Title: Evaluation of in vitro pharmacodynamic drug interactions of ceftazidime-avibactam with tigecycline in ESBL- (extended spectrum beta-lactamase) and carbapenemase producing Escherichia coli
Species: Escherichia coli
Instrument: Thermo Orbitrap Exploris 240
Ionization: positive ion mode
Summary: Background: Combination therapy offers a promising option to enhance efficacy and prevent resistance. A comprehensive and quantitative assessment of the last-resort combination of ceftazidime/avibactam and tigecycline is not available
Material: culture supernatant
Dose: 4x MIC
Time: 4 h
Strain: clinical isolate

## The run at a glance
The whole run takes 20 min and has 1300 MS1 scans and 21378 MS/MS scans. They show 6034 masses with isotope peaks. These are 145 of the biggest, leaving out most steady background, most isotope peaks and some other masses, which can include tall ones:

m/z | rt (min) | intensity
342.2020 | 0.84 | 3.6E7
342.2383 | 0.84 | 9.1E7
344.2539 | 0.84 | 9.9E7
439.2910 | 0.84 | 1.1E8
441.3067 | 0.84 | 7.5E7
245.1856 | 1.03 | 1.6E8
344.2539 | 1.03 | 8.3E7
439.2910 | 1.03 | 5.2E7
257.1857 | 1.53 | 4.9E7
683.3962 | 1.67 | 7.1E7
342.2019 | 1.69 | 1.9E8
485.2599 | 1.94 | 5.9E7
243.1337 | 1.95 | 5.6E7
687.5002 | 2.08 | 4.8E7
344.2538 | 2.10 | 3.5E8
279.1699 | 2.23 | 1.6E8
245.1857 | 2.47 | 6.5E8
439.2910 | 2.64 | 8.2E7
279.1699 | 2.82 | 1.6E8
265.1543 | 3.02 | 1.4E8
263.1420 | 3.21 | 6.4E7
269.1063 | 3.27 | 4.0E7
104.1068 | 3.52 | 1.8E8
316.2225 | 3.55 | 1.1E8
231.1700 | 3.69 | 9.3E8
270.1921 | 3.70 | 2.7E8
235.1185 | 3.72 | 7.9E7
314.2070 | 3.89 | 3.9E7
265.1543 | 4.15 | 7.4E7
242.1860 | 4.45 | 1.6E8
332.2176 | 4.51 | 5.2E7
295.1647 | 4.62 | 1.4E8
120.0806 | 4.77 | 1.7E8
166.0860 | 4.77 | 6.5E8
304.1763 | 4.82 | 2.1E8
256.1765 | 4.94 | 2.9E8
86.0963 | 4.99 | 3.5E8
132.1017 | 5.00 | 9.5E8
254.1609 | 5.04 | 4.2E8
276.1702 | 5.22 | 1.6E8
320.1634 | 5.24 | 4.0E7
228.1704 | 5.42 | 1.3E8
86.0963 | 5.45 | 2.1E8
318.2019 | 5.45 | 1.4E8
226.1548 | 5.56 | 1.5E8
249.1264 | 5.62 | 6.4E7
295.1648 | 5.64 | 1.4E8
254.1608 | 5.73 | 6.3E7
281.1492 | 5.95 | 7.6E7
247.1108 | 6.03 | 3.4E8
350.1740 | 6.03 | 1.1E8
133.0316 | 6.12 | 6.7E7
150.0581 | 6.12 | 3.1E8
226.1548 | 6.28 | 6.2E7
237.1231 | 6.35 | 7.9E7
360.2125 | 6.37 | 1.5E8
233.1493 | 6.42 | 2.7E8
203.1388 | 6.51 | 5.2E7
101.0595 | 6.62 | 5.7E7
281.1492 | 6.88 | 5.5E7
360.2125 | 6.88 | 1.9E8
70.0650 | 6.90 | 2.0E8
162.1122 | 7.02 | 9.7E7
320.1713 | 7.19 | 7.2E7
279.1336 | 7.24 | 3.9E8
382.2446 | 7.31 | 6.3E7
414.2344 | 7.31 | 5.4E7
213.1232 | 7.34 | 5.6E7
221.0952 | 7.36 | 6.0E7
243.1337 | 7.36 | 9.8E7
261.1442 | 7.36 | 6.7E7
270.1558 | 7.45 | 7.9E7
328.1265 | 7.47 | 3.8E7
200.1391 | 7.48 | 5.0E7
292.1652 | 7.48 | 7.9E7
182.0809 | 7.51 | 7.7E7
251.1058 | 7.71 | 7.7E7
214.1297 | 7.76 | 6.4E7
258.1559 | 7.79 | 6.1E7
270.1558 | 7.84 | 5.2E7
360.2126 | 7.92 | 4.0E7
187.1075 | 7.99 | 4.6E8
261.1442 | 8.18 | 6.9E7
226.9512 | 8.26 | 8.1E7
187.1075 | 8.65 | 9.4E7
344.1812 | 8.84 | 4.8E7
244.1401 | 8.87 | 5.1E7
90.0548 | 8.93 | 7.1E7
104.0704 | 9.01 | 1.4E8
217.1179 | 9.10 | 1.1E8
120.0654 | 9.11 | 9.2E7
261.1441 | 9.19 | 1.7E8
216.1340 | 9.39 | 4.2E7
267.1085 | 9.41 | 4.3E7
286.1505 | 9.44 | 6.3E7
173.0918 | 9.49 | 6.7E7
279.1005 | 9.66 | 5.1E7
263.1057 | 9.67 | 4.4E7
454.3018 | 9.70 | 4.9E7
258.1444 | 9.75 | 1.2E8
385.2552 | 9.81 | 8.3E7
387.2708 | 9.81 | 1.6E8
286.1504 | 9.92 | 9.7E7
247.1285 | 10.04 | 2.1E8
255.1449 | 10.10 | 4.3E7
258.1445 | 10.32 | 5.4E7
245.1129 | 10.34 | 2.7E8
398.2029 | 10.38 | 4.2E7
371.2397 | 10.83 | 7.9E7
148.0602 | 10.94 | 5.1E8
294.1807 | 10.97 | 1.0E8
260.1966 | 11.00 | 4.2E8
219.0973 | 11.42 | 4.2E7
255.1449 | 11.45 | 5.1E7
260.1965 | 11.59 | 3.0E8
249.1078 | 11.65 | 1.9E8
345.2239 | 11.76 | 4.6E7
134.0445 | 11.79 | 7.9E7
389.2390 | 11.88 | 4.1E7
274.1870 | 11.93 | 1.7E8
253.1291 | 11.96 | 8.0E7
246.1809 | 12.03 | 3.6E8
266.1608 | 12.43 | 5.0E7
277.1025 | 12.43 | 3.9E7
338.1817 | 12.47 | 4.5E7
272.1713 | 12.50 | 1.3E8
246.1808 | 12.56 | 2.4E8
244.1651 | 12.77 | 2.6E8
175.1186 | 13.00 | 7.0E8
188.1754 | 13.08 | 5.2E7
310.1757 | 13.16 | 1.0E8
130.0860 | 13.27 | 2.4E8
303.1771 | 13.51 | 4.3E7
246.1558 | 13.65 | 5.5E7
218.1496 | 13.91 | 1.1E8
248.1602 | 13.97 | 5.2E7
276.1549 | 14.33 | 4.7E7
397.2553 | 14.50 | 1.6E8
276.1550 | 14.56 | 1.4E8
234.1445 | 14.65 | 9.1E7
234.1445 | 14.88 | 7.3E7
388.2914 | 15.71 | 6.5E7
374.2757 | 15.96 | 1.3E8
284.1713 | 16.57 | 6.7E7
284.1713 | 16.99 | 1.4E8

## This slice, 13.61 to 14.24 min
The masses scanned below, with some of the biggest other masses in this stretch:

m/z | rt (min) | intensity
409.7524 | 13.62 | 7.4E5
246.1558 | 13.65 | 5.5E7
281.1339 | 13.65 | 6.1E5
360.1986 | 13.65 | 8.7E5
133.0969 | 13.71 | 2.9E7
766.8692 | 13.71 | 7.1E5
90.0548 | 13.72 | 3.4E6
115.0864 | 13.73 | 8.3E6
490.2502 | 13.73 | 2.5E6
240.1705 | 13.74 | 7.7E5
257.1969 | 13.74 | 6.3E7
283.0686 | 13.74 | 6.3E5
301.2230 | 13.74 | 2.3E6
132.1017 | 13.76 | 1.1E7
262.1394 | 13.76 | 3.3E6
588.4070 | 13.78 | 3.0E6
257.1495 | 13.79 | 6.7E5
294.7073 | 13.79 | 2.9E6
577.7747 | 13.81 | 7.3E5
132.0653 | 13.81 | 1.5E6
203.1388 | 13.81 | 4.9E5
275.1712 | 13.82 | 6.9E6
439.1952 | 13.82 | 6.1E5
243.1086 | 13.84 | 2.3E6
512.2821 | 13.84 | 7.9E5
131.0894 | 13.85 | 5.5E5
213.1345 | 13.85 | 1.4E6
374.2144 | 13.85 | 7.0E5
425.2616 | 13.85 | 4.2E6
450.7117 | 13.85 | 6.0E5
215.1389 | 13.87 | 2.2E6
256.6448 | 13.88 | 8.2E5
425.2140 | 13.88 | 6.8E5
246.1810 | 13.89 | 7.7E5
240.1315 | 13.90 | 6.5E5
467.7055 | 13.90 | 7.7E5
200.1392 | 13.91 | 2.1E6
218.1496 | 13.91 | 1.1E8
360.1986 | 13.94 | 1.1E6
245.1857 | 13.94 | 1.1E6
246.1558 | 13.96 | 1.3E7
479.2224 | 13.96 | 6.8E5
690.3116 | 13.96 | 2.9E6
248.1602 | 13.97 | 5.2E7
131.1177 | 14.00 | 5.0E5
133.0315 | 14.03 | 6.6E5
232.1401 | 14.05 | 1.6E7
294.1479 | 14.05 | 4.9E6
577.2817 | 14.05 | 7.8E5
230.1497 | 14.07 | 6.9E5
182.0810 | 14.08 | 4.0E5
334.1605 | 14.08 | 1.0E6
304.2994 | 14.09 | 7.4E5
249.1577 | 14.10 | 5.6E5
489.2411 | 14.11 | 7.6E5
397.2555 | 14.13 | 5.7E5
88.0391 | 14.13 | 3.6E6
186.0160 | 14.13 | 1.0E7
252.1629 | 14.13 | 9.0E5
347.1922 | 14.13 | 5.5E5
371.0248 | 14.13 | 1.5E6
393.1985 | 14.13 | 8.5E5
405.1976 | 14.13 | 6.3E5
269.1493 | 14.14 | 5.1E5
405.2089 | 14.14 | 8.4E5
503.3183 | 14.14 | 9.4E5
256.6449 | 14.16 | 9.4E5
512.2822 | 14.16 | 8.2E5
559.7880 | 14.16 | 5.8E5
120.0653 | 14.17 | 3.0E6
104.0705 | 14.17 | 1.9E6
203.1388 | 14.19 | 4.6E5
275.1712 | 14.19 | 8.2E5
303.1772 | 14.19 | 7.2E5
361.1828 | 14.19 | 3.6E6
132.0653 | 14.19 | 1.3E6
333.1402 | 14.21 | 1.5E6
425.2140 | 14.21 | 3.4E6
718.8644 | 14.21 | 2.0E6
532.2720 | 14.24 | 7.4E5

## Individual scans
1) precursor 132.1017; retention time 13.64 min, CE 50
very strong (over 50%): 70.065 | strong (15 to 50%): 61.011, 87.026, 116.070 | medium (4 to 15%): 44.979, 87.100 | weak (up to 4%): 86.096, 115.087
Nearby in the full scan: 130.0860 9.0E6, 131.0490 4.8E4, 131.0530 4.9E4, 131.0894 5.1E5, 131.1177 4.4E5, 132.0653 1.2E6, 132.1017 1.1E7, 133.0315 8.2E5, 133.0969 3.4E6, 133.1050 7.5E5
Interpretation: Ion C6H14NO2+, likely [M+H]+ of C6H13NO2; structure open. Likely class: Carboxylic acids and derivatives.
Annotated peaks: 70.065 C4H8N+ loss of C2H6O2; 116.070 C5H10NO2+ loss of CH4
Candidates for C6H13NO2 [M+H]+, with the chance of each: Leucine, CC(C)CC(N)C(=O)O (0.11); Isoleucine, CCC(C)C(N)C(=O)O (0.03); other (0.86)

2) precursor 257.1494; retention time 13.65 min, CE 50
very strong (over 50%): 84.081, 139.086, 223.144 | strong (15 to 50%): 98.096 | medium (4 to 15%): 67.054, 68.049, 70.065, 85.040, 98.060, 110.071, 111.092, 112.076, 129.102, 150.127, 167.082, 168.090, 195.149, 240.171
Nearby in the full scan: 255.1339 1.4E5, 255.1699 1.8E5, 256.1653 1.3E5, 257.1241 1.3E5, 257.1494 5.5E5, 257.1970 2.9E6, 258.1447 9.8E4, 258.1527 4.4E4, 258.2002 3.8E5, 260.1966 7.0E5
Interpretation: Ion C12H21N2O4+, likely [M+H]+ of C12H20N2O4; structure open. This scan alone may not settle the call. The spectrum may be mixed.
Annotated peaks: 67.054 C5H7+ loss of C7H14N2O4; 68.049 C4H6N+ loss of C8H15NO4; 70.065 C4H8N+ loss of C8H13NO4; 84.081 C5H10N+ loss of C7H11NO4; 85.040 C3H5N2O+ loss of C9H16O3; 98.060 C5H8NO+ loss of C7H13NO3; 98.096 C6H12N+ loss of C6H9NO4; 111.092 C6H11N2+ loss of C6H10O4; 112.076 C6H10NO+ loss of C6H11NO3; 129.102 C6H13N2O+ loss of C6H8O3; 139.086 C7H11N2O+ loss of C5H10O3; 150.127 C10H16N+ loss of C2H5NO4; 167.082 C8H11N2O2+ loss of C4H10O2; 195.149 C11H19N2O+ loss of CH2O3
Candidates for C12H20N2O4 [M+H]+, with the chance of each: CCC(C)C(NC(=O)CN1CCCC1=O)C(=O)O (0.09); CC(C)CC(NC(=O)C1CCCN1C=O)C(=O)O (in silico) (0.05); CCC(C)C(NC(=O)C1CCCN1C=O)C(=O)O (in silico) (0.05); CC(C)CC(NC(=O)CN1CCCC1=O)C(=O)O (0.03); other (0.78)

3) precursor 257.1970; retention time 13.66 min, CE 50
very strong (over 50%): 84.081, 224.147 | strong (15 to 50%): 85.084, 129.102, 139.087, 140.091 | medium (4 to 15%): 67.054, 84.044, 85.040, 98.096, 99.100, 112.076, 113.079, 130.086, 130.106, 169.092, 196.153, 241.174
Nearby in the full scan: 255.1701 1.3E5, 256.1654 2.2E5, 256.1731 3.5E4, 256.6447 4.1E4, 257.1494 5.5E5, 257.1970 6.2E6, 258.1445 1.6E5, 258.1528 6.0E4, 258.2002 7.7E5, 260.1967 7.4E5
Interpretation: Composition C12H25N4O2+; not identified further. This scan alone may not settle the call.
Annotated peaks: 67.054 C5H7+ loss of C7H18N4O2; 84.044 C4H6NO+ loss of C8H19N3O; 84.081 C5H10N+ loss of C7H15N3O2; 85.040 C3H5N2O+ loss of C9H20N2O; 98.096 C6H12N+ loss of C6H13N3O2; 112.076 C6H10NO+ loss of C6H15N3O; 129.102 C6H13N2O+ loss of C6H12N2O; 130.086 C6H12NO2+ loss of C6H13N3; 139.087 C7H11N2O+ loss of C5H14N2O

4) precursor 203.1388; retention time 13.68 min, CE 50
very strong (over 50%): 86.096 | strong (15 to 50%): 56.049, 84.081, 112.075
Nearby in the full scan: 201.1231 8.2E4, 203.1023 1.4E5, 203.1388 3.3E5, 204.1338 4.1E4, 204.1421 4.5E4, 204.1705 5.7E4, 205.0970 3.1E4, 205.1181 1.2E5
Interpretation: Ion C9H19N2O3+, likely [M+H]+ of C9H18N2O3; structure open.
Annotated peaks: 56.049 C3H6N+ loss of C6H13NO3; 84.081 C5H10N+ loss of C4H9NO3; 86.096 C5H12N+ loss of C4H7NO3; 112.075 C6H10NO+ loss of C3H9NO2

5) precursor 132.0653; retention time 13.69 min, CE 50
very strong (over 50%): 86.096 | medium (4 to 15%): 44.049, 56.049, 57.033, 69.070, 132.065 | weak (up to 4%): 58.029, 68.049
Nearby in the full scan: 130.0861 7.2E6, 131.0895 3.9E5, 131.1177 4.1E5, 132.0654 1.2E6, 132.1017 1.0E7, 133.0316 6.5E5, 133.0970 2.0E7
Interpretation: Composition C5H10NO3+; not identified further. Much of the strong signal is not assigned to this ion. The spectrum may be mixed.

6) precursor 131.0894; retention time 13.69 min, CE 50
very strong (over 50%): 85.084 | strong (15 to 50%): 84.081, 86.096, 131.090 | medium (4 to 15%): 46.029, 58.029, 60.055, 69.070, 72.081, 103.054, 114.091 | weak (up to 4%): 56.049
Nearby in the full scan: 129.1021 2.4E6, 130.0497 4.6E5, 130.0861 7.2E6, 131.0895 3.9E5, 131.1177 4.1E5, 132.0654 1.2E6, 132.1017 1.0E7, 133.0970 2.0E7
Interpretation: Composition C6H12NO2+; not identified further. The selected precursor is its M+1 isotope peak. The spectrum may be mixed.

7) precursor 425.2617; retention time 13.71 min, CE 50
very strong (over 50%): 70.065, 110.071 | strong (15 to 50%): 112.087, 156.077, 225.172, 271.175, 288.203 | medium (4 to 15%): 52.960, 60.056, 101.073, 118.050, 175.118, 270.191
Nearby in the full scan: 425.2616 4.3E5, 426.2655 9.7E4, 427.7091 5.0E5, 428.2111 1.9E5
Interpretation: Tentatively CCC(C)C(NC(=O)C(N)CCCN=C(N)N)C(=O)NC(Cc1cnc[nH]1)C(=O)O or a related isomer (C18H32N8O4, [M+H]+).
Annotated peaks: 70.065 C4H8N+; 110.071 C5H8N3+; 112.087 C5H10N3+; 118.050 C4H8NO3+; 156.077 C6H10N3O2+; 175.118 C6H15N4O2+; 225.172 C11H21N4O+; 270.191 C12H24N5O2+ loss of C6H9N3O2; 271.175 C10H21N7O2+•; 288.203 C12H26N5O3+ loss of C6H7N3O

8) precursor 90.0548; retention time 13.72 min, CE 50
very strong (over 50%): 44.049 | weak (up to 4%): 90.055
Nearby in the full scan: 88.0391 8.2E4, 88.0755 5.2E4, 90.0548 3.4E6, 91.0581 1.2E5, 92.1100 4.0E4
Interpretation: [M+H]+ of C3H7NO2; best candidate, uncertain: Alanine, CC(N)C(=O)O. Likely class: Carboxylic acids and derivatives.
Annotated peaks: 44.049 C2H6N+ loss of CH2O2; 90.055 precursor
Candidates for C3H7NO2 [M+H]+, with the chance of each: Alanine, CC(N)C(=O)O (0.51); Sarcosine, CNCC(=O)O (0.13); other (0.36)

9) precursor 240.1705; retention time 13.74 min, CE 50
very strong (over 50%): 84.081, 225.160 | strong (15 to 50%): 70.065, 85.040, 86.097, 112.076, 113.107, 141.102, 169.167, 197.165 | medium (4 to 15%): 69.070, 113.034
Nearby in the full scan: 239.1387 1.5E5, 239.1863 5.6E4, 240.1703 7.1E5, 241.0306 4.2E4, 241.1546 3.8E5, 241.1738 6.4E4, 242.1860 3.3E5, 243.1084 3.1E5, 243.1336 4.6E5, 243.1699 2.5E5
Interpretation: Tentative composition C12H22N3O2+.
Annotated peaks: 69.070 C5H9+ loss of C7H13N3O2; 70.065 C4H8N+ loss of C8H14N2O2; 84.081 C5H10N+ loss of C7H12N2O2; 85.040 C3H5N2O+ loss of C9H17NO; 86.097 C5H12N+ loss of C7H10N2O2; 112.076 C6H10NO+ loss of C6H12N2O; 113.034 C4H5N2O2+ loss of C8H17N; 113.107 C6H13N2+ loss of C6H9NO2; 141.102 C7H13N2O+ loss of C5H9NO; 197.165 C11H21N2O+ loss of HNCO

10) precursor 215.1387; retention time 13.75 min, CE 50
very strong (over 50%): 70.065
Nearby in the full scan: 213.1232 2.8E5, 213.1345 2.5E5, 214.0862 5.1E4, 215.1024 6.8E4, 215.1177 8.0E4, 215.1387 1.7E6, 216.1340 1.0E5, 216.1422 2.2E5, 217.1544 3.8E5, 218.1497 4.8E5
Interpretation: Likely H-Pro-Val-OH, CC(C)C(NC(=O)C1CCCN1)C(=O)O or a close isomer (C10H18N2O3, [M+H]+). Likely class: Carboxylic acids and derivatives.
Annotated peaks: 70.065 C4H8N+ loss of C6H11NO3

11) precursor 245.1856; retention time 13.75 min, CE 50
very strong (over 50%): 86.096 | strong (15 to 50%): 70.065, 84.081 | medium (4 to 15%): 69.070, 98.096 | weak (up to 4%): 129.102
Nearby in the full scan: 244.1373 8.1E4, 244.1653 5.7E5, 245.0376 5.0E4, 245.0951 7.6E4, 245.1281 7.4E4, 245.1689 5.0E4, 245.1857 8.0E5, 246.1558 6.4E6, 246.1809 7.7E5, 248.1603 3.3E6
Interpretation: Tentatively H-Leu-Ile-OH, CCC(C)C(NC(=O)C(N)CC(C)C)C(=O)O or a related isomer (C12H24N2O3, [M+H]+).
Annotated peaks: 69.070 C5H9+ loss of C7H16N2O3; 70.065 C4H8N+ loss of C8H17NO3; 84.081 C5H10N+ loss of C7H15NO3; 86.096 C5H12N+ loss of C7H13NO3; 98.096 C6H12N+ loss of C6H13NO3

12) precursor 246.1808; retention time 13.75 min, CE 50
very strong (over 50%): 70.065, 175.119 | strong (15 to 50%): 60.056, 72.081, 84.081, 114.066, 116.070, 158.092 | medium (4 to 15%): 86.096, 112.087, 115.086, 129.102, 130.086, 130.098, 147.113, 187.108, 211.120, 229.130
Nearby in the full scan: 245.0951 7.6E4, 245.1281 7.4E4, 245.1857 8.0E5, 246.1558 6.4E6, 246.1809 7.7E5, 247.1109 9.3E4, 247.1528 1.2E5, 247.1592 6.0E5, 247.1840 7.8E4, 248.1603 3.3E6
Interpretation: Ion C11H24N3O3+, likely [M+H]+ of C11H23N3O3; structure open. The spectrum may be mixed.
Annotated peaks: 70.065 C4H8N+ loss of C7H16N2O3; 72.081 C4H10N+ loss of C7H14N2O3; 84.081 C5H10N+ loss of C6H14N2O3; 86.096 C5H12N+ loss of C6H12N2O3; 112.087 C5H10N3+ loss of C6H14O3; 114.066 C4H8N3O+ loss of C7H16O2; 115.086 C5H11N2O+ loss of C6H13NO2; 116.070 C5H10NO2+ loss of C6H14N2O; 129.102 C6H13N2O+ loss of C5H11NO2; 130.086 C6H12NO2+ loss of C5H12N2O; 130.098 C5H12N3O+ loss of C6H12O2; 147.113 C6H15N2O2+ loss of C5H9NO; 158.092 C6H12N3O2+ loss of C5H12O; 187.108 C8H15N2O3+ loss of C3H9N

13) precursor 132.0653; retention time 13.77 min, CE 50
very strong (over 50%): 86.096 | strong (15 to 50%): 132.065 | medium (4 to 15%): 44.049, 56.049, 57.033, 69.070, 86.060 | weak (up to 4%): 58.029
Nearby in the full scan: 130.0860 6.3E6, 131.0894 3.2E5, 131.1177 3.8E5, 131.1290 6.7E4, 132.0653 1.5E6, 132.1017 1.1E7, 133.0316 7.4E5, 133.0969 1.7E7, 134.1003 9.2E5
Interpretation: Composition C5H10NO3+; not identified further. Much of the strong signal is not assigned to this ion. The spectrum may be mixed.

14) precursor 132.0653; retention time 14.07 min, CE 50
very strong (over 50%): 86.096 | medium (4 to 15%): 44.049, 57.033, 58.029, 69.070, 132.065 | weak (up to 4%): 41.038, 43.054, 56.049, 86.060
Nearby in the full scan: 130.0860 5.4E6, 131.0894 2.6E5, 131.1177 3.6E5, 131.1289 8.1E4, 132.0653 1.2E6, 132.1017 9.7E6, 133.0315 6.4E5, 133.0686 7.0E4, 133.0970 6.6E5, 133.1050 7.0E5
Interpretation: Composition C5H10NO3+; not identified further. Much of the strong signal is not assigned to this ion. The spectrum may be mixed.

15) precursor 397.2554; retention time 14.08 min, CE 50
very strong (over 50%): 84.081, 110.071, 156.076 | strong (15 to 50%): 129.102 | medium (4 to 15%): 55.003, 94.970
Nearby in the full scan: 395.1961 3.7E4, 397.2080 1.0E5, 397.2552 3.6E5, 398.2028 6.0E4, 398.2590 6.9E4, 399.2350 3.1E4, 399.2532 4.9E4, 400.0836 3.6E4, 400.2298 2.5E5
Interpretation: Tentatively CC(C)CC(NC(=O)C(N)CCCCN)C(=O)NC(Cc1cnc[nH]1)C(=O)O or a related isomer (C18H32N6O4, [M+H]+). Likely class: Polypeptides.
Annotated peaks: 84.081 C5H10N+; 110.071 C5H8N3+; 129.102 C6H13N2O+; 156.076 C6H10N3O2+
Candidates for C18H32N6O4 [M+H]+, with the chance of each: CC(C)CC(NC(=O)C(N)CCCCN)C(=O)NC(Cc1cnc[nH]1)C(=O)O (0.07); CCC(C)C(NC(=O)C(N)CCCCN)C(=O)NC(Cc1cnc[nH]1)C(=O)O (0.07); other (0.86)

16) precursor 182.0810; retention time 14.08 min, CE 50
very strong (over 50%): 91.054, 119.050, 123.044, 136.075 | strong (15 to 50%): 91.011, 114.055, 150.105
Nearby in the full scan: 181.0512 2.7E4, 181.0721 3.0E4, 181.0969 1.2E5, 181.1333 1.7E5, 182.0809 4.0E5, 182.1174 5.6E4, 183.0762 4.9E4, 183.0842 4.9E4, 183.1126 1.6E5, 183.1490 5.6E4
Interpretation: Likely Tyrosine, NC(Cc1ccc(O)cc1)C(=O)O (C9H11NO3, [M+H]+).
Annotated peaks: 91.054 C7H7+ benzyl/tropylium; 114.055 C5H8NO2+ loss of C4H4O; 119.050 C8H7O+ loss of CH5NO2; 123.044 C7H7O2+ loss of C2H5NO; 136.075 C8H10NO+ tyrosine immonium
Candidates for C9H11NO3 [M+H]+, with the chance of each: Tyrosine, NC(Cc1ccc(O)cc1)C(=O)O (0.89); other (0.11)

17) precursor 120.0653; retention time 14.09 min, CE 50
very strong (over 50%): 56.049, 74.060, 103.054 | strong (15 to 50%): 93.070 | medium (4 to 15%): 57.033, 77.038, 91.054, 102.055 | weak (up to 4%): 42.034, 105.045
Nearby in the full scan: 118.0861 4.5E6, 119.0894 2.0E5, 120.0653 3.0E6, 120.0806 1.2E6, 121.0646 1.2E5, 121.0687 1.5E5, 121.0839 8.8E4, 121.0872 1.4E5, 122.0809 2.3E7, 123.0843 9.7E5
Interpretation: Composition C4H10NO3+; not identified further. Likely class: Carboxylic acids and derivatives.
Annotated peaks: 56.049 C3H6N+ loss of CH2O2 + H2O; 57.033 C3H5O+ loss of CH5NO2; 74.060 C3H8NO+ loss of CH2O2; 102.055 C4H8NO2+ loss of H2O

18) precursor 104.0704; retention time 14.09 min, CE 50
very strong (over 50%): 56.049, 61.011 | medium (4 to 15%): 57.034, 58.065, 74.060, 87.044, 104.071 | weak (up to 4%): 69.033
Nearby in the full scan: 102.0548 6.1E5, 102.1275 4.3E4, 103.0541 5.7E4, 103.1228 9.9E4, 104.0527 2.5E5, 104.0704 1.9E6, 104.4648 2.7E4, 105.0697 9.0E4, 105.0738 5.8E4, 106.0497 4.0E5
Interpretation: Ion C4H10NO2+, likely [M+H]+ of C4H9NO2; structure open.
Annotated peaks: 56.049 C3H6N+ loss of CH4O2; 57.034 C3H5O+ loss of CH5NO; 58.065 C3H8N+ loss of CH2O2; 74.060 C3H8NO+ loss of CH2O; 87.044 C4H7O2+ loss of NH3; 104.071 precursor
Candidates for C4H9NO2 [M+H]+, with the chance of each: (3-aminooxetan-3-yl)methanol, NC1(CO)COC1 (0.11); other (0.89)

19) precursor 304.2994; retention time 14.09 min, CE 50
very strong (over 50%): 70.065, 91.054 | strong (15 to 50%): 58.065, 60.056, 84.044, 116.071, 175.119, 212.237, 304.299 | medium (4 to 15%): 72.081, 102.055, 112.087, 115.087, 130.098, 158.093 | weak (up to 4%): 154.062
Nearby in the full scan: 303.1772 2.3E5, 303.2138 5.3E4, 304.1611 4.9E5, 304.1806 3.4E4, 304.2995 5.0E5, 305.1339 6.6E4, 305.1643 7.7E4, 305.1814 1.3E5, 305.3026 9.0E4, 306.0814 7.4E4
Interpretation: Composition C21H38N+; not identified further. This scan alone may not settle the call. The spectrum may be mixed.
Annotated peaks: 58.065 C3H8N+; 70.065 C4H8N+; 72.081 C4H10N+; 91.054 C7H7+; 212.237 C14H30N+ loss of C7H8; 304.299 precursor

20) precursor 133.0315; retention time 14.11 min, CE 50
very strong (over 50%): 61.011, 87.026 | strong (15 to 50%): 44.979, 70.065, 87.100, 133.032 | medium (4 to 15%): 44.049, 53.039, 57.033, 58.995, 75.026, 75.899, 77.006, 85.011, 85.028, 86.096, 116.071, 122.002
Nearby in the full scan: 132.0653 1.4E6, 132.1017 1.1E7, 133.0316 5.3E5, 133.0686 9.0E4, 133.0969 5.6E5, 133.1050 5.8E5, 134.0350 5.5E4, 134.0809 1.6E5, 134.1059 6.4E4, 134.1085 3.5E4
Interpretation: Mass differences fit CH2O2 to 87.026. Small ions: 85.028 C4H5O2+, 57.033 C3H5O+, 53.039 C4H5+. The spectrum may be mixed.

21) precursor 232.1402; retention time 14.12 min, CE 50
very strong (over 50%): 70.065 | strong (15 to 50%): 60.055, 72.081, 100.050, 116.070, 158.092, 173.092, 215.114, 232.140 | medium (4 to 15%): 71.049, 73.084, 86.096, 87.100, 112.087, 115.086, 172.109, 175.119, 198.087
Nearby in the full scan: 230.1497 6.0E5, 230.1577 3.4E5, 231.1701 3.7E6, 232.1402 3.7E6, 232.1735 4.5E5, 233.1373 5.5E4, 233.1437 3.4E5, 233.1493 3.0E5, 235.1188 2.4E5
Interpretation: Tentatively Gly-Arg, N=C(N)NCCCC(NC(=O)CN)C(=O)O or a related isomer (C8H17N5O3, [M+H]+).
Annotated peaks: 70.065 C4H8N+ loss of C4H10N4O3; 71.049 C4H7O+ loss of C4H11N5O2; 72.081 C4H10N+ loss of C4H8N4O3; 86.096 C5H12N+ loss of C3H6N4O3; 100.050 C3H6N3O+ loss of C5H12N2O2; 112.087 C5H10N3+ loss of C3H8N2O3; 115.086 C5H11N2O+ loss of C3H7N3O2; 116.070 C5H10NO2+ loss of C3H8N4O; 158.092 C6H12N3O2+ loss of C2H6N2O; 172.109 C7H14N3O2+ loss of CH4N2O; 173.092 C7H13N2O3+ loss of CH5N3; 175.119 C6H15N4O2+ loss of C2H3NO; 215.114 C8H15N4O3+ loss of NH3; 232.140 precursor

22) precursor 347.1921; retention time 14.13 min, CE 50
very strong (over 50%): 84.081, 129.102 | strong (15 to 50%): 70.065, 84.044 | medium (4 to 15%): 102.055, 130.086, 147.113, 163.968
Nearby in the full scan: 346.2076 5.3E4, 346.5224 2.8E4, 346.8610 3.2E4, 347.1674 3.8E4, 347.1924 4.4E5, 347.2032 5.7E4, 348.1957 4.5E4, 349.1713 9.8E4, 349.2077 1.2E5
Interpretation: Ion C14H27N4O6+, likely [M+H]+ of C14H26N4O6; structure open.
Annotated peaks: 70.065 C4H8N+; 84.044 C4H6NO+; 84.081 C5H10N+; 102.055 C4H8NO2+; 129.102 C6H13N2O+; 130.086 C6H12NO2+; 147.113 C6H15N2O2+
Candidates for C14H26N4O6 [M+H]+, with the chance of each: Lys-Glu-Ala, CC(NC(=O)C(CCC(=O)O)NC(=O)C(N)CCCCN)C(=O)O (0.27); Glu-Lys-Ala, CC(NC(=O)C(CCCCN)NC(=O)C(N)CCC(=O)O)C(=O)O (0.06); other (0.67)

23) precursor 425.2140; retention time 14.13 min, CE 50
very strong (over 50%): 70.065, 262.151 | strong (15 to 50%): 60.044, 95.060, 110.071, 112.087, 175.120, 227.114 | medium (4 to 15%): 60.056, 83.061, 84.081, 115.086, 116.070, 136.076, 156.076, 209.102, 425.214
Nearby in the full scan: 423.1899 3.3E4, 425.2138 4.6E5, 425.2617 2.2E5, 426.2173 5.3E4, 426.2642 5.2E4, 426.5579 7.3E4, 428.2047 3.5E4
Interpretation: Tentatively Ser-Arg-Tyr, NC(N)=NCCCC(NC(=O)C(N)CO)C(=O)NC(Cc1ccc(O)cc1)C(=O)O or a related isomer (C18H28N6O6, [M+H]+).
Annotated peaks: 60.044 C2H6NO+; 70.065 C4H8N+; 83.061 C4H7N2+; 84.081 C5H10N+; 95.060 C5H7N2+; 110.071 C5H8N3+; 112.087 C5H10N3+; 115.086 C5H11N2O+; 116.070 C5H10NO2+; 136.076 C8H10NO+; 156.076 C6H10N3O2+; 175.120 C6H15N4O2+; 227.114 C9H15N4O3+ loss of C9H14N2O3; 262.151 C9H20N5O4+ loss of C9H9NO2; 425.214 precursor
Candidates for C18H28N6O6 [M+H]+, with the chance of each: Ser-Arg-Tyr, NC(N)=NCCCC(NC(=O)C(N)CO)C(=O)NC(Cc1ccc(O)cc1)C(=O)O (0.36); other (0.64)

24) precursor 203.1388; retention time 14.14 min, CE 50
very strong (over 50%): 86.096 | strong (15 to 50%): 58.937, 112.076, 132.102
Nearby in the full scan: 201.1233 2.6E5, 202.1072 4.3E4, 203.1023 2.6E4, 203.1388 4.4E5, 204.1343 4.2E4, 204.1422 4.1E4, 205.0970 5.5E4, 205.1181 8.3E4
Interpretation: Ion C9H19N2O3+, likely [M+H]+ of C9H18N2O3; structure open. Likely class: Carboxylic acids and derivatives.
Annotated peaks: 86.096 C5H12N+ loss of C4H7NO3; 112.076 C6H10NO+ loss of C3H9NO2; 132.102 C6H14NO2+ loss of C3H5NO

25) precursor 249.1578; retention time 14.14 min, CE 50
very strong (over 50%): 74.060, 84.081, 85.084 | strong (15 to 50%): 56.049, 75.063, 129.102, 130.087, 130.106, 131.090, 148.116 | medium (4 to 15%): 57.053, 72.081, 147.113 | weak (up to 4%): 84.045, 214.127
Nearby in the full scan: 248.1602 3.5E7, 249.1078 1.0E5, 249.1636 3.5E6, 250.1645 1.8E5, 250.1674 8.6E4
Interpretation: Small ions: 147.113 C6H15N2O2+, 130.087 C6H12NO2+, 129.102 C6H13N2O+, 84.081 C5H10N+, 74.060 C3H8NO+, 72.081 C4H10N+, 56.049 C3H6N+. The spectrum may be mixed.

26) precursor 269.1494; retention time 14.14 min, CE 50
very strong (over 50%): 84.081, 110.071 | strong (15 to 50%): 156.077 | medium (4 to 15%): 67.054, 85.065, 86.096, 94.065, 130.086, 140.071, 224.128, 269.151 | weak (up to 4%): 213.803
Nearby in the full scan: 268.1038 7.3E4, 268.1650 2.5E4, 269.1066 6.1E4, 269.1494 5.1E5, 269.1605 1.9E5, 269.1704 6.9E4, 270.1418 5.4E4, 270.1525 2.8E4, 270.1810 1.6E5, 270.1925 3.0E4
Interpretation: Tentative composition C13H21N2O4+.
Annotated peaks: 67.054 C5H7+; 84.081 C5H10N+ loss of C8H11NO4; 85.065 C5H9O+ loss of C8H12N2O3; 86.096 C5H12N+ loss of C8H9NO4; 94.065 C6H8N+ loss of C7H13NO4; 130.086 C6H12NO2+ loss of C7H9NO2; 140.071 C7H10NO2+ loss of C6H11NO2; 224.128 C12H18NO3+ loss of CH3NO; 269.151 precursor

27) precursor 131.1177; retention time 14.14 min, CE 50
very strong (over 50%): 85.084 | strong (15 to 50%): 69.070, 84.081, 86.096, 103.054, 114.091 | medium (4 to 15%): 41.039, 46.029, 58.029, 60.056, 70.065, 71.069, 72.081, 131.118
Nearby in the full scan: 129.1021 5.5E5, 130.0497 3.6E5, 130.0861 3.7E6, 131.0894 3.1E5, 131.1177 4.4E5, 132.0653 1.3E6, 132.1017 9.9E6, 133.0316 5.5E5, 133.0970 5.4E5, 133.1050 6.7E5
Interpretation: Composition C6H15N2O+; not identified further.
Annotated peaks: 41.039 C3H5+ loss of C3H10N2O; 46.029 CH4NO+ loss of C5H11N; 58.029 C2H4NO+ loss of C4H11N; 69.070 C5H9+ loss of CH6N2O; 70.065 C4H8N+ loss of C2H7NO; 72.081 C4H10N+ loss of C2H5NO; 84.081 C5H10N+ loss of CH5NO; 86.096 C5H12N+ loss of CH3NO; 114.091 C6H12NO+ loss of NH3; 131.118 precursor

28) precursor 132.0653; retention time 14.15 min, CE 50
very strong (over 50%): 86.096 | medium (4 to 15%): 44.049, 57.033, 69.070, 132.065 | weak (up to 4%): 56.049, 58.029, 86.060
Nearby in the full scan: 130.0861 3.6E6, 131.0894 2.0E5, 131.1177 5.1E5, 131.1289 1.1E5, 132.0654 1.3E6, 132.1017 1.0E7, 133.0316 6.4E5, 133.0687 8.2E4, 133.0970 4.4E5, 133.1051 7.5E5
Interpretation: Composition C5H10NO3+; not identified further. Much of the strong signal is not assigned to this ion. The spectrum may be mixed.

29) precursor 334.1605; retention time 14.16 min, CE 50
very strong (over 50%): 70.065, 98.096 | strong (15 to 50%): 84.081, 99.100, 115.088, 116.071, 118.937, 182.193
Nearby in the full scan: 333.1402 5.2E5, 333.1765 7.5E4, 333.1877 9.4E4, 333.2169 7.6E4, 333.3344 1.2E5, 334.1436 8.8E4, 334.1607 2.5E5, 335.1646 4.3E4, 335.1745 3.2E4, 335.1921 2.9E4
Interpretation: Ion C13H24N3O7+, likely [M+H]+ of C13H23N3O7; structure open. This scan alone may not settle the call.
Annotated peaks: 70.065 C4H8N+; 84.081 C5H10N+; 98.096 C6H12N+; 116.071 C5H10NO2+

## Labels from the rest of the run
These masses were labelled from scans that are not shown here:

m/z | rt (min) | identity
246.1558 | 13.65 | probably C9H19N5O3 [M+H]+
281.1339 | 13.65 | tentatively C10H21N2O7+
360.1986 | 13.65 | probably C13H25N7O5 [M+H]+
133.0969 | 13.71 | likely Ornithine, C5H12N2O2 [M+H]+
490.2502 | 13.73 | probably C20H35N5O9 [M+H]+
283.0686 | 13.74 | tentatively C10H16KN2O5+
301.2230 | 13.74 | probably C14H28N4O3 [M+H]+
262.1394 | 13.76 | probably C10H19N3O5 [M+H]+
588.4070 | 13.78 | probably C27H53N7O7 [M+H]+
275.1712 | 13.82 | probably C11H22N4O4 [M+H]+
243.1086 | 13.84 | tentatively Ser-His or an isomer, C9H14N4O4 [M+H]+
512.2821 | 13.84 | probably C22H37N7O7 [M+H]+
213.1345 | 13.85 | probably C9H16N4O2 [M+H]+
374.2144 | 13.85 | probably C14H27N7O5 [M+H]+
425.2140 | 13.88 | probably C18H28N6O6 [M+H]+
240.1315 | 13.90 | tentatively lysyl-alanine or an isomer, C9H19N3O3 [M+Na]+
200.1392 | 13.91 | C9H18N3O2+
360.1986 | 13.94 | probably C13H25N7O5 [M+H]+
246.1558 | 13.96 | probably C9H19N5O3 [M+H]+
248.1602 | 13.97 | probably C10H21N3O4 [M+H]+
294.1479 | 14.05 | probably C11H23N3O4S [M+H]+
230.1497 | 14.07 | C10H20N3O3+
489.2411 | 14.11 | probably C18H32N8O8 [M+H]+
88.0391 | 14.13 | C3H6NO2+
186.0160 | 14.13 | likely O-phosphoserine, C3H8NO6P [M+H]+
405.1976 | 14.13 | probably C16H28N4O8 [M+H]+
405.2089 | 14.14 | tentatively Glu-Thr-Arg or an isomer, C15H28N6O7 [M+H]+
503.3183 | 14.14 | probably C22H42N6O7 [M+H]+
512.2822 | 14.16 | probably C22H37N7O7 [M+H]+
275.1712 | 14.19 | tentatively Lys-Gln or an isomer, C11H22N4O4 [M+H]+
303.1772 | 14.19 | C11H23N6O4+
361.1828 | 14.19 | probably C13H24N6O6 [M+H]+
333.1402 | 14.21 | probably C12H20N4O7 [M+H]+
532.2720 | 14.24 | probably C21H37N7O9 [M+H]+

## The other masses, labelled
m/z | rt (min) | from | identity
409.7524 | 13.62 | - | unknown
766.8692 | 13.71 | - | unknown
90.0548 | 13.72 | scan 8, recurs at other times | tentatively Alanine, C3H7NO2 [M+H]+ (perhaps background, or a peak's tail)
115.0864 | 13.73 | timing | probably [M+H-H2O]+ of the molecule that gives 133.0969 (likely Ornithine)
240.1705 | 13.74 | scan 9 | tentatively C12H22N3O2+
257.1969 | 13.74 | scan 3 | probably C12H25N4O2+
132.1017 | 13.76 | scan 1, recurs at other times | probably C6H13NO2 [M+H]+ (perhaps background, or a peak's tail)
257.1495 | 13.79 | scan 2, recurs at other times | probably C12H20N2O4 [M+H]+ (the spectrum may be mixed) (perhaps background, or a peak's tail)
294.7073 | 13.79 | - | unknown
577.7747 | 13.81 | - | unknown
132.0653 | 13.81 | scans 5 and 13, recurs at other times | probably C5H10NO3+ (the spectrum may be mixed) (perhaps background, or a peak's tail)
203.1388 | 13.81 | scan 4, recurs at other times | probably C9H18N2O3 [M+H]+ (perhaps background, or a peak's tail)
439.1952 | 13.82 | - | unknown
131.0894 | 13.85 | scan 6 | perhaps an isotope peak of C6H12NO2+
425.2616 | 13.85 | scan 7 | tentatively CCC(C)C(NC(=O)C(N)CCCN=C(N)N)C(=O)NC(Cc1cnc[nH]1)C(=O)O or an isomer, C18H32N8O4 [M+H]+
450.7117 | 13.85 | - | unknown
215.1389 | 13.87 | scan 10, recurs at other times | likely H-Pro-Val-OH or an isomer, C10H18N2O3 [M+H]+ (perhaps background, or a peak's tail)
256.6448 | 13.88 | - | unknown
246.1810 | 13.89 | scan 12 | probably C11H23N3O3 [M+H]+ (the spectrum may be mixed)
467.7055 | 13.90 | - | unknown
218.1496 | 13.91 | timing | probably [M+H]+ of the molecule that gives 240.1315 (tentatively lysyl-alanine or an isomer)
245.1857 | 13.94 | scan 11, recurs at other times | tentatively H-Leu-Ile-OH or an isomer, C12H24N2O3 [M+H]+ (perhaps background, or a peak's tail)
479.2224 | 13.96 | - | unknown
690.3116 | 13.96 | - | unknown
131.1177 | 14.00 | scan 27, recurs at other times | C6H15N2O+ (perhaps background, or a peak's tail)
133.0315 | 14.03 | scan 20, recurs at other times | unknown (perhaps background, or a peak's tail)
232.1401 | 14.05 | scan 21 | tentatively Gly-Arg or an isomer, C8H17N5O3 [M+H]+
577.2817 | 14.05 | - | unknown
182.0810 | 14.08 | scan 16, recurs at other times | likely Tyrosine, C9H11NO3 [M+H]+ (perhaps background, or a peak's tail)
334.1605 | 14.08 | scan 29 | probably C13H23N3O7 [M+H]+
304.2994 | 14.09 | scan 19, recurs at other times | probably C21H38N+ (the spectrum may be mixed) (perhaps background, or a peak's tail)
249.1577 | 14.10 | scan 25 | unknown
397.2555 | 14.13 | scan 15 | tentatively CC(C)CC(NC(=O)C(N)CCCCN)C(=O)NC(Cc1cnc[nH]1)C(=O)O or an isomer, C18H32N6O4 [M+H]+
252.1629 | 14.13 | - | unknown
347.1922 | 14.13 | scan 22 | probably C14H26N4O6 [M+H]+
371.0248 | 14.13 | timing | probably [2M+H]+ of the molecule that gives 186.0160 (likely O-phosphoserine)
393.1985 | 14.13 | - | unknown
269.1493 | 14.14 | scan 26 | tentatively C13H21N2O4+
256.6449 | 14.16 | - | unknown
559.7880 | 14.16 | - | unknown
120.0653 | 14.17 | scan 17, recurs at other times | C4H10NO3+ (perhaps background, or a peak's tail)
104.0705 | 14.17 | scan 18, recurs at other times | probably C4H9NO2 [M+H]+ (perhaps background, or a peak's tail)
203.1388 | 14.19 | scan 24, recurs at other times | probably C9H18N2O3 [M+H]+ (perhaps background, or a peak's tail)
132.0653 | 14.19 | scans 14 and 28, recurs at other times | probably C5H10NO3+ (the spectrum may be mixed) (perhaps background, or a peak's tail)
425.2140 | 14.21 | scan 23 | tentatively Ser-Arg-Tyr or an isomer, C18H28N6O6 [M+H]+
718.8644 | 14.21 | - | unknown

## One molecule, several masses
- At 13.71 min, 2 masses probably come from one molecule, likely Ornithine (C5H12N2O2): 133.0969 [M+H]+ and 115.0864 [M+H-H2O]+.
- At 13.90 min, 2 masses probably come from one molecule, tentatively lysyl-alanine or an isomer (C9H19N3O3): 240.1315 [M+Na]+ and 218.1496 [M+H]+.
- At 14.13 min, 2 masses probably come from one molecule, likely O-phosphoserine (C3H8NO6P): 186.0160 [M+H]+ and 371.0248 [2M+H]+.